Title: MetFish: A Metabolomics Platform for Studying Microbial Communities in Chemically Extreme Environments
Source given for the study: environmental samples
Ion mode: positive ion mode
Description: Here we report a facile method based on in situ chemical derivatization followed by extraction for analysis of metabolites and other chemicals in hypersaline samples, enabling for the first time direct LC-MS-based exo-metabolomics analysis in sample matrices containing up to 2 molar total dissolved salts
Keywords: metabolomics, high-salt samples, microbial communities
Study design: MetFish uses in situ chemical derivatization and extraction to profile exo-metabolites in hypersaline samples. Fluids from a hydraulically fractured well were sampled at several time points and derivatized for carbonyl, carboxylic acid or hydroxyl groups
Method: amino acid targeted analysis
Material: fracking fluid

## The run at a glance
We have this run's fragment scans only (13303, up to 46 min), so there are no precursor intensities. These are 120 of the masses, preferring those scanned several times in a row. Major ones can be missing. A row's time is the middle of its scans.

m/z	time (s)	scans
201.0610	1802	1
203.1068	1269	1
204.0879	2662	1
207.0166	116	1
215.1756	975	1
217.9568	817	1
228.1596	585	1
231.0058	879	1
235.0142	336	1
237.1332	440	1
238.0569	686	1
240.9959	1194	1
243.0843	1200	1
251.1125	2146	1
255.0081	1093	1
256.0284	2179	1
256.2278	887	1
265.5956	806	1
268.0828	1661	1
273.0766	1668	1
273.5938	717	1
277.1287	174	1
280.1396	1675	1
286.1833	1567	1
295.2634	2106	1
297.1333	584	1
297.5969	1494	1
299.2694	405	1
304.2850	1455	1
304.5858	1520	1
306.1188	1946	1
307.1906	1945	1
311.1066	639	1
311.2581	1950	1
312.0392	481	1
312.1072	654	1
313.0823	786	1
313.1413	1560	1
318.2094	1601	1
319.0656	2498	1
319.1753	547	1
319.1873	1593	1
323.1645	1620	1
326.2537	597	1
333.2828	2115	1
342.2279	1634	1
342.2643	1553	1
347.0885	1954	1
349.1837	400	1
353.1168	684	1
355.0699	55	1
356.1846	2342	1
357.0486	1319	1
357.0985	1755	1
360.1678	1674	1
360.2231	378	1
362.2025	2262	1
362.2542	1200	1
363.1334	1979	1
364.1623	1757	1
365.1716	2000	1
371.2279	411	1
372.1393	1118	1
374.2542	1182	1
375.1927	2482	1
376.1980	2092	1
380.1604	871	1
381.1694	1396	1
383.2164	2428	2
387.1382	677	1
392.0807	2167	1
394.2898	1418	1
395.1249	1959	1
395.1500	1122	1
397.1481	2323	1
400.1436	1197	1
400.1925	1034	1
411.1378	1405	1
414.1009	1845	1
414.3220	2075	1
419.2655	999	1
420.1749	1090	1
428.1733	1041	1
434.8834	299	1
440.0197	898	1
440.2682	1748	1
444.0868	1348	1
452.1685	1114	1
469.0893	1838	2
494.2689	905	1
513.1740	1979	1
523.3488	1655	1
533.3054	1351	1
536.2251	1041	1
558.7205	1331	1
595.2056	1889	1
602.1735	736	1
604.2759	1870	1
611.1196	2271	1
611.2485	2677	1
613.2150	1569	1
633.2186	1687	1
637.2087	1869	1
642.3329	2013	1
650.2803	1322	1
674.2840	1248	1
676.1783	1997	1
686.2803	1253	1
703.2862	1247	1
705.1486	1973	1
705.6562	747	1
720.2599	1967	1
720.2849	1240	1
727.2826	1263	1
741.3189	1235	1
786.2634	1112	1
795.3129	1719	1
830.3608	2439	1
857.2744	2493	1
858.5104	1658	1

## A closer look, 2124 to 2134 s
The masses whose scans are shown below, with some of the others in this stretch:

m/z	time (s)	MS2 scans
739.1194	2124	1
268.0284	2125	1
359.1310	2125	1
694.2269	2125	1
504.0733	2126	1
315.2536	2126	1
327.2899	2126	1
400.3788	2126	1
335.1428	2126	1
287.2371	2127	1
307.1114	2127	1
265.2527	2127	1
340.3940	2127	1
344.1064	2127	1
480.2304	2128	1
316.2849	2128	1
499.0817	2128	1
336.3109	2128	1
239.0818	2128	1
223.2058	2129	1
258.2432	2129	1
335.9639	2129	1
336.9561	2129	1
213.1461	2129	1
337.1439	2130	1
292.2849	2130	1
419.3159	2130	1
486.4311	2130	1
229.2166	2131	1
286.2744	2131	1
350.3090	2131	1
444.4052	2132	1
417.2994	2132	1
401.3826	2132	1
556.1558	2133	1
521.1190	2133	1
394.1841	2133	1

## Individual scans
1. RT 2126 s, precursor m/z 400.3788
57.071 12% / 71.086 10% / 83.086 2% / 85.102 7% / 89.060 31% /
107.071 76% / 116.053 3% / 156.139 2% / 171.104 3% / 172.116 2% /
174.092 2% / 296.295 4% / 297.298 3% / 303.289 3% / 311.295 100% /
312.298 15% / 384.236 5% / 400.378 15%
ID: Composition C24H50NO3+; not identified further.
Candidates for C24H50NO3 [M]+, with the chance of each: 2-hydroxyethyl-dimethyl-(2-octadecanoyloxyethyl)azanium, CCCCCCCCCCCCCCCCCC(=O)OCC[N+](C)(C)CCO: 0.37; none of these: 0.63
Peak formulas, by exact mass: 57.071 C4H9+; 71.086 C5H11+; 85.102 C6H13+; 107.071 C4H11O3+; 296.295 C19H38NO+; 311.295 C20H39O2+ (loss of C4H11NO); 400.378 precursor

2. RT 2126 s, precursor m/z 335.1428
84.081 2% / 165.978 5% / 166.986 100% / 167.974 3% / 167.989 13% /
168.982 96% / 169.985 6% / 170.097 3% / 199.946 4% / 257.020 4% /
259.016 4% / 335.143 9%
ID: Likely calcium adduct ion: CaC11H27N4O3S+.

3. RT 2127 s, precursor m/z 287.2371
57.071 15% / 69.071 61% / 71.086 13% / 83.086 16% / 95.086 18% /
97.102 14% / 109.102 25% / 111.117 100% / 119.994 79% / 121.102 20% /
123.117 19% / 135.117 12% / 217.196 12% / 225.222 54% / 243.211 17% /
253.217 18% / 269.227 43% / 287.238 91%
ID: Composition C20H31O+; not identified further.
Peak formulas, by exact mass: 57.071 C4H9+; 69.071 C5H9+; 71.086 C5H11+; 83.086 C6H11+; 95.086 C7H11+; 97.102 C7H13+; 109.102 C8H13+; 111.117 C8H15+; 121.102 C9H13+; 123.117 C9H15+; 135.117 C10H15+; 217.196 C16H25+ (loss of C4H6O); 243.211 C18H27+ (loss of C2H4O); 269.227 C20H29+ (loss of H2O); 287.238 precursor

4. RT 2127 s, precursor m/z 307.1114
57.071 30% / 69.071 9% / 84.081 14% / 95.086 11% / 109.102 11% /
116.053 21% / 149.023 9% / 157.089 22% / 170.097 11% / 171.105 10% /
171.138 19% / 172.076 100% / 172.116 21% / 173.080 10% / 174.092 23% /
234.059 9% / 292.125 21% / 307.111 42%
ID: Best ion formula, uncertain: C15H19N2O3S+.
Peak formulas, by exact mass: 57.071 C4H9+; 69.071 C5H9+; 84.081 C5H10N+; 95.086 C7H11+; 109.102 C8H13+; 116.053 C5H10NS+; 149.023 C8H5O3+; 157.089 C11H11N+•; 172.076 C11H10NO+; 234.059 C12H12NO2S+ (loss of C3H7NO); 307.111 precursor

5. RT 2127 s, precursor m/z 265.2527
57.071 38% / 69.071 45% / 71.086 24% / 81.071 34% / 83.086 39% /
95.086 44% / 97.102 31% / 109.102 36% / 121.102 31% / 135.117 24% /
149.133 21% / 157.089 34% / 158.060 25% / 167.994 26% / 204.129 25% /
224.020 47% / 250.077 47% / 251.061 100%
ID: Composition C18H33O+; not identified further.
Peak formulas, by exact mass: 57.071 C4H9+; 69.071 C5H9+; 71.086 C5H11+; 81.071 C6H9+; 83.086 C6H11+; 95.086 C7H11+; 97.102 C7H13+; 109.102 C8H13+; 121.102 C9H13+; 135.117 C10H15+; 149.133 C11H17+

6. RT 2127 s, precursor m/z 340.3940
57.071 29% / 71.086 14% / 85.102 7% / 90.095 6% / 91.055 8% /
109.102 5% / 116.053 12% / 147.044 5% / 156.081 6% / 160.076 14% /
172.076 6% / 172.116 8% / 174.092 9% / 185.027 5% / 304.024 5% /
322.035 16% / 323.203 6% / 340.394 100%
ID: Small ions: 109.102 C8H13+, 91.055 C7H7+, 85.102 C6H13+, 71.086 C5H11+, 57.071 C4H9+. Possible markers: 91.055 (benzyl or tropylium). Formula: undetermined. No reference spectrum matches.

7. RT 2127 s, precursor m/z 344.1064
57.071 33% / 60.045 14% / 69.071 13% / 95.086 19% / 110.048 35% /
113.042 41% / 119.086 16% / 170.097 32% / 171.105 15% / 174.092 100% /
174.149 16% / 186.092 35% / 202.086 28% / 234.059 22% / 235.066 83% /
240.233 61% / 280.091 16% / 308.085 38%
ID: Mass differences fit 2 H2O to 308.085, CH2O2 + H2O to 280.091. Small ions: 119.086 C9H11+, 95.086 C7H11+, 69.071 C5H9+, 60.045 C2H6NO+, 57.071 C4H9+. Formula: undetermined. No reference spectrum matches.

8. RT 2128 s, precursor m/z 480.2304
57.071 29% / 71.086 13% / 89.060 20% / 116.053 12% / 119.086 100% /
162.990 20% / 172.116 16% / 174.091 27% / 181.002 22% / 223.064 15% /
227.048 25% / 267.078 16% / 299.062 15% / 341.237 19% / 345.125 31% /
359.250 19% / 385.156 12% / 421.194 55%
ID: Small ions: 119.086 C9H11+, 89.060 C4H9O2+, 71.086 C5H11+, 57.071 C4H9+. Possible markers: 89.060 (polyethylene glycol unit). Formula: undetermined. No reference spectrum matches.

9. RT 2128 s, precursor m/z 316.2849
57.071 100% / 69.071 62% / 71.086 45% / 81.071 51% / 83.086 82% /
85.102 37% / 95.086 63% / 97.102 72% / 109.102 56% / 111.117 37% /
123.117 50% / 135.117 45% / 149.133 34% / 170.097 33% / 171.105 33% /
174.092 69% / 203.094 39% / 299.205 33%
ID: Composition C18H38NO3+; not identified further.
Peak formulas, by exact mass: 57.071 C4H9+; 69.071 C5H9+; 71.086 C5H11+; 81.071 C6H9+; 83.086 C6H11+; 85.102 C6H13+; 95.086 C7H11+; 97.102 C7H13+; 109.102 C8H13+; 111.117 C8H15+; 123.117 C9H15+; 135.117 C10H15+; 149.133 C11H17+

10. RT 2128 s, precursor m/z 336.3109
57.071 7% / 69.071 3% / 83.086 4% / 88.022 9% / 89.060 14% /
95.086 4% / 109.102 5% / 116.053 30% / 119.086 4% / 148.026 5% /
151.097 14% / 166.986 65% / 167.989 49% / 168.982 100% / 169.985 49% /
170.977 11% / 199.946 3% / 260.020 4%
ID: Small ions: 89.060 C4H9O2+, 57.071 C4H9+. Formula: undetermined. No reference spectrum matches.

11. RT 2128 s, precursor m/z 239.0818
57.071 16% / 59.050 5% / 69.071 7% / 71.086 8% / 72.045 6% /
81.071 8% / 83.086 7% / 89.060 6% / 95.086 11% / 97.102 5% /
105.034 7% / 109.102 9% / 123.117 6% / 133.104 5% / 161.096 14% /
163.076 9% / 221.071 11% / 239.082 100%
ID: Mass differences fit H2O to 221.071. Small ions: 123.117 C9H15+, 109.102 C8H13+, 97.102 C7H13+, 89.060 C4H9O2+, 83.086 C6H11+, 81.071 C6H9+, 72.045 C3H6NO+, 71.086 C5H11+, 69.071 C5H9+, 59.050 C3H7O+, 57.071 C4H9+. Possible markers: 89.060 (polyethylene glycol unit). Formula: undetermined. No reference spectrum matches.

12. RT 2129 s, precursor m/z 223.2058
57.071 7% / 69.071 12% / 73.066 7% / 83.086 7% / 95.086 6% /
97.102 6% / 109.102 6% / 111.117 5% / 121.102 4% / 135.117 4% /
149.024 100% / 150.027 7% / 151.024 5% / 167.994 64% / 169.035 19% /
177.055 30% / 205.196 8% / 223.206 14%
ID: Composition C15H27O+; not identified further. Much of the strong signal is not assigned to this ion.

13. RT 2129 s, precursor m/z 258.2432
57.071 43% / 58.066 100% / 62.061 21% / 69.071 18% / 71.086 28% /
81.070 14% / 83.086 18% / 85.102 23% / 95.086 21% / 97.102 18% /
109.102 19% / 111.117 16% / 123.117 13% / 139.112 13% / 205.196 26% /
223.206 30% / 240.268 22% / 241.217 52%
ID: Composition C15H32NO2+; not identified further.
Peak formulas, by exact mass: 57.071 C4H9+; 58.066 C3H8N+; 62.061 C2H8NO+; 69.071 C5H9+; 71.086 C5H11+; 81.070 C6H9+; 83.086 C6H11+; 85.102 C6H13+; 95.086 C7H11+; 97.102 C7H13+; 109.102 C8H13+; 111.117 C8H15+; 123.117 C9H15+; 139.112 C9H15O+; 205.196 C15H25+ (loss of 2 H2O + NH3); 223.206 C15H27O+ (loss of H2O + NH3); 241.217 C15H29O2+ (loss of NH3)

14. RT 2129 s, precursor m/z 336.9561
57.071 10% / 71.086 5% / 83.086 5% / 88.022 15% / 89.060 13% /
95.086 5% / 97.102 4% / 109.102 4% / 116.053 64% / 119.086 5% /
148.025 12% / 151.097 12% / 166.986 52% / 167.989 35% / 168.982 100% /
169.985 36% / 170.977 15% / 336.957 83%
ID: Possibly a dimer of the ion at 168.982. Small ions: 89.060 C4H9O2+, 57.071 C4H9+. Formula: undetermined. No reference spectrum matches.

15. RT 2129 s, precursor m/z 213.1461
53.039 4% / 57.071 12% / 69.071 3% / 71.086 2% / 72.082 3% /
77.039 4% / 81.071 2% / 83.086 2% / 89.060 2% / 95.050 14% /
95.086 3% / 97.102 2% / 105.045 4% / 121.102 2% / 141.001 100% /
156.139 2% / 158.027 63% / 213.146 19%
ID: Small ions: 57.071 C4H9+. Formula: undetermined. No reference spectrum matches.

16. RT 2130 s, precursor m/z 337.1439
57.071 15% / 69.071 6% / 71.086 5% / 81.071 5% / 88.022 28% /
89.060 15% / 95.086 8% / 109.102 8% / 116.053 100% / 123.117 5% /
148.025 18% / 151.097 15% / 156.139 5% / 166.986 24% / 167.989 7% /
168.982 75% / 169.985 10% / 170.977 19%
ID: Small ions: 109.102 C8H13+, 95.086 C7H11+, 89.060 C4H9O2+, 81.071 C6H9+, 71.086 C5H11+, 69.071 C5H9+, 57.071 C4H9+. Possible markers: 89.060 (polyethylene glycol unit). Formula: undetermined. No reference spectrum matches.

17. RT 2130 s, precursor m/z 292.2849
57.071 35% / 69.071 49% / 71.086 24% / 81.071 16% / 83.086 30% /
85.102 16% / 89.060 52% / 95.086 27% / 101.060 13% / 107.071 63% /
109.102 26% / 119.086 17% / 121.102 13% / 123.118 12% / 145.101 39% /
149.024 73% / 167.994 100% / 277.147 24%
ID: Small ions: 107.071 C4H11O3+, 89.060 C4H9O2+, 85.102 C6H13+, 83.086 C6H11+, 81.071 C6H9+, 71.086 C5H11+, 69.071 C5H9+, 57.071 C4H9+. Possible markers: 89.060 (polyethylene glycol unit). Formula: undetermined. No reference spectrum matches.

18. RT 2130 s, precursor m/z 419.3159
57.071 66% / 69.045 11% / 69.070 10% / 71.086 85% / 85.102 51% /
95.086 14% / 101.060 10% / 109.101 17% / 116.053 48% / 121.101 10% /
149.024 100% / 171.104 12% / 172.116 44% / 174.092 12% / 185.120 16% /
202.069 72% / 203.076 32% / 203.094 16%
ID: Ion C26H43O4+, likely [M+H]+ of C26H42O4; structure open. Class: Benzene and substituted derivatives.
Candidates for C26H42O4 [M+H]+, with the chance of each: Maxacalcitol, C=C1C(=CC=C2CCCC3(C)C2CCC3C(C)OCCC(C)(C)O)CC(O)CC1O: 0.32; Diisononyl phthalate, CC(C)CCCCCCOC(=O)c1ccccc1C(=O)OCCCCCCC(C)C: 0.10; Octyl decyl phthalate, CCCCCCCCCCOC(=O)c1ccccc1C(=O)OCCCCCCCC: 0.05; none of these: 0.53
Peak formulas, by exact mass: 57.071 C4H9+; 69.070 C5H9+; 71.086 C5H11+; 85.102 C6H13+; 95.086 C7H11+; 101.060 C5H9O2+; 109.101 C8H13+; 121.101 C9H13+; 149.024 C8H5O3+

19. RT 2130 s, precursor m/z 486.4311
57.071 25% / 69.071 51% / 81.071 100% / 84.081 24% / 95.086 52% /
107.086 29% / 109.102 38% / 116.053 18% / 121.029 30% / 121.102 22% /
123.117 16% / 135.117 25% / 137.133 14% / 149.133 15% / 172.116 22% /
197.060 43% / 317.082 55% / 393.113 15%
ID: Composition C32H56NO2+; not identified further. Class: Prenol lipids.
Peak formulas, by exact mass: 57.071 C4H9+; 69.071 C5H9+; 81.071 C6H9+; 95.086 C7H11+; 107.086 C8H11+; 109.102 C8H13+; 121.029 C7H5O2+; 121.102 C9H13+; 123.117 C9H15+; 135.117 C10H15+; 137.133 C10H17+; 149.133 C11H17+

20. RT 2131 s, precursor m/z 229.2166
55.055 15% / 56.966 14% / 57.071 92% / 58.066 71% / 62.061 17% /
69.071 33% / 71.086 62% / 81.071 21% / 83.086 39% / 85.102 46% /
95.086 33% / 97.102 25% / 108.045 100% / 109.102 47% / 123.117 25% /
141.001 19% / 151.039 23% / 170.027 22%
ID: Ion C14H29O2+, likely [M+H]+ of C14H28O2; structure open.
Peak formulas, by exact mass: 55.055 C4H7+; 57.071 C4H9+; 69.071 C5H9+; 71.086 C5H11+; 81.071 C6H9+; 83.086 C6H11+; 85.102 C6H13+; 95.086 C7H11+; 97.102 C7H13+; 109.102 C8H13+; 123.117 C9H15+

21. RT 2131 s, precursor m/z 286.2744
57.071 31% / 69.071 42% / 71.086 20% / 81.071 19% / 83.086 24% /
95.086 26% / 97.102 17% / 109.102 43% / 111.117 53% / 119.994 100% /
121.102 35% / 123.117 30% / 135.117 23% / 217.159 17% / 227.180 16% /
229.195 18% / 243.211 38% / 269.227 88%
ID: Best ion formula, uncertain: C17H36NO2+.
Peak formulas, by exact mass: 57.071 C4H9+; 69.071 C5H9+; 71.086 C5H11+; 81.071 C6H9+; 83.086 C6H11+; 95.086 C7H11+; 97.102 C7H13+; 109.102 C8H13+; 111.117 C8H15+; 121.102 C9H13+; 123.117 C9H15+; 135.117 C10H15+

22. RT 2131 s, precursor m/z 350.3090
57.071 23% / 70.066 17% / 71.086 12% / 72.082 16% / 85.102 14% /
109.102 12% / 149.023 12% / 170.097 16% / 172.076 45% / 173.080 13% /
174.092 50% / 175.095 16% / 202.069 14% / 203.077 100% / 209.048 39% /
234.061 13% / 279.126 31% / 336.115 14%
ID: Small ions: 109.102 C8H13+, 85.102 C6H13+, 72.082 C4H10N+, 71.086 C5H11+, 70.066 C4H8N+, 57.071 C4H9+. Possible markers: 70.066 (proline immonium). Formula: undetermined. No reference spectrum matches.

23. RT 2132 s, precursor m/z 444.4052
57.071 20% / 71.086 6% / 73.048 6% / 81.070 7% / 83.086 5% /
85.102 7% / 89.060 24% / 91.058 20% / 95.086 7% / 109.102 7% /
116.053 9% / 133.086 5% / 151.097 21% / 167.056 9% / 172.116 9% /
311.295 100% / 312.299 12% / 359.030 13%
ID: Ranked ion formulas (unconfirmed): C26H54NO4+ 0.64. If C26H54NO4+: assigned ions: 311.295 C20H39O2+, 151.097 C6H15O4+, 109.102 C8H13+, 95.086 C7H11+, 85.102 C6H13+, 83.086 C6H11+, 81.070 C6H9+, 71.086 C5H11+, 57.071 C4H9+. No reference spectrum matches.

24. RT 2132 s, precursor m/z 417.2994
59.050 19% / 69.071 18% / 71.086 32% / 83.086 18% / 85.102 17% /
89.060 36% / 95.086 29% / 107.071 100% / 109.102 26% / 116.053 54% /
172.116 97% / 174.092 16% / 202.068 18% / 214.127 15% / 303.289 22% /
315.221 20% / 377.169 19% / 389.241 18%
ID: Small ions: 109.102 C8H13+, 107.071 C4H11O3+, 95.086 C7H11+, 89.060 C4H9O2+, 85.102 C6H13+, 83.086 C6H11+, 71.086 C5H11+, 69.071 C5H9+, 59.050 C3H7O+. Possible markers: 89.060 (polyethylene glycol unit). Formula: undetermined. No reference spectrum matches.

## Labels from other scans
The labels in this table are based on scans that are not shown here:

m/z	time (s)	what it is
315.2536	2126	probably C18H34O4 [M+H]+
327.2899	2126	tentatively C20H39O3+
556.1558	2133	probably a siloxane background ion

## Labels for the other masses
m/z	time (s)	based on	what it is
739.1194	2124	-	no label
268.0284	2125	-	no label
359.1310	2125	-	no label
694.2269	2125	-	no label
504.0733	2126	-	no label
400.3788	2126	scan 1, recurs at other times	C24H50NO3+ (perhaps background, or a peak's tail)
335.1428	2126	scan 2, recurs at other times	probably a calcium adduct ion (perhaps background, or a peak's tail)
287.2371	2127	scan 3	C20H31O+
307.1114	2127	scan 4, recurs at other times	tentatively C15H19N2O3S+ (perhaps background, or a peak's tail)
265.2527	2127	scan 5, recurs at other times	C18H33O+ (perhaps background, or a peak's tail)
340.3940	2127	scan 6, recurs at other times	no label (perhaps background, or a peak's tail)
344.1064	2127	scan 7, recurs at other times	no label (perhaps background, or a peak's tail)
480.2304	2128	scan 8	no label
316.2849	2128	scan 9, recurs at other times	C18H38NO3+ (perhaps background, or a peak's tail)
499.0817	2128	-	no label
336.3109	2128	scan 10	no label
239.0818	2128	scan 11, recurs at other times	no label (perhaps background, or a peak's tail)
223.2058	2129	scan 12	probably C15H27O+ (the spectrum may be mixed)
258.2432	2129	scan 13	C15H32NO2+
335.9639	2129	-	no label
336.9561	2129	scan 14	no label
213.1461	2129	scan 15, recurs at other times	no label (perhaps background, or a peak's tail)
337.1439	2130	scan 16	no label
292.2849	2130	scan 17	no label
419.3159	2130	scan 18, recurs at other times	probably C26H42O4 [M+H]+ (perhaps background, or a peak's tail)
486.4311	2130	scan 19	C32H56NO2+
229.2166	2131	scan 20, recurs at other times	probably C14H28O2 [M+H]+ (perhaps background, or a peak's tail)
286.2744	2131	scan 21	tentatively C17H36NO2+
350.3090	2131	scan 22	no label
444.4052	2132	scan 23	no label
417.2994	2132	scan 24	no label
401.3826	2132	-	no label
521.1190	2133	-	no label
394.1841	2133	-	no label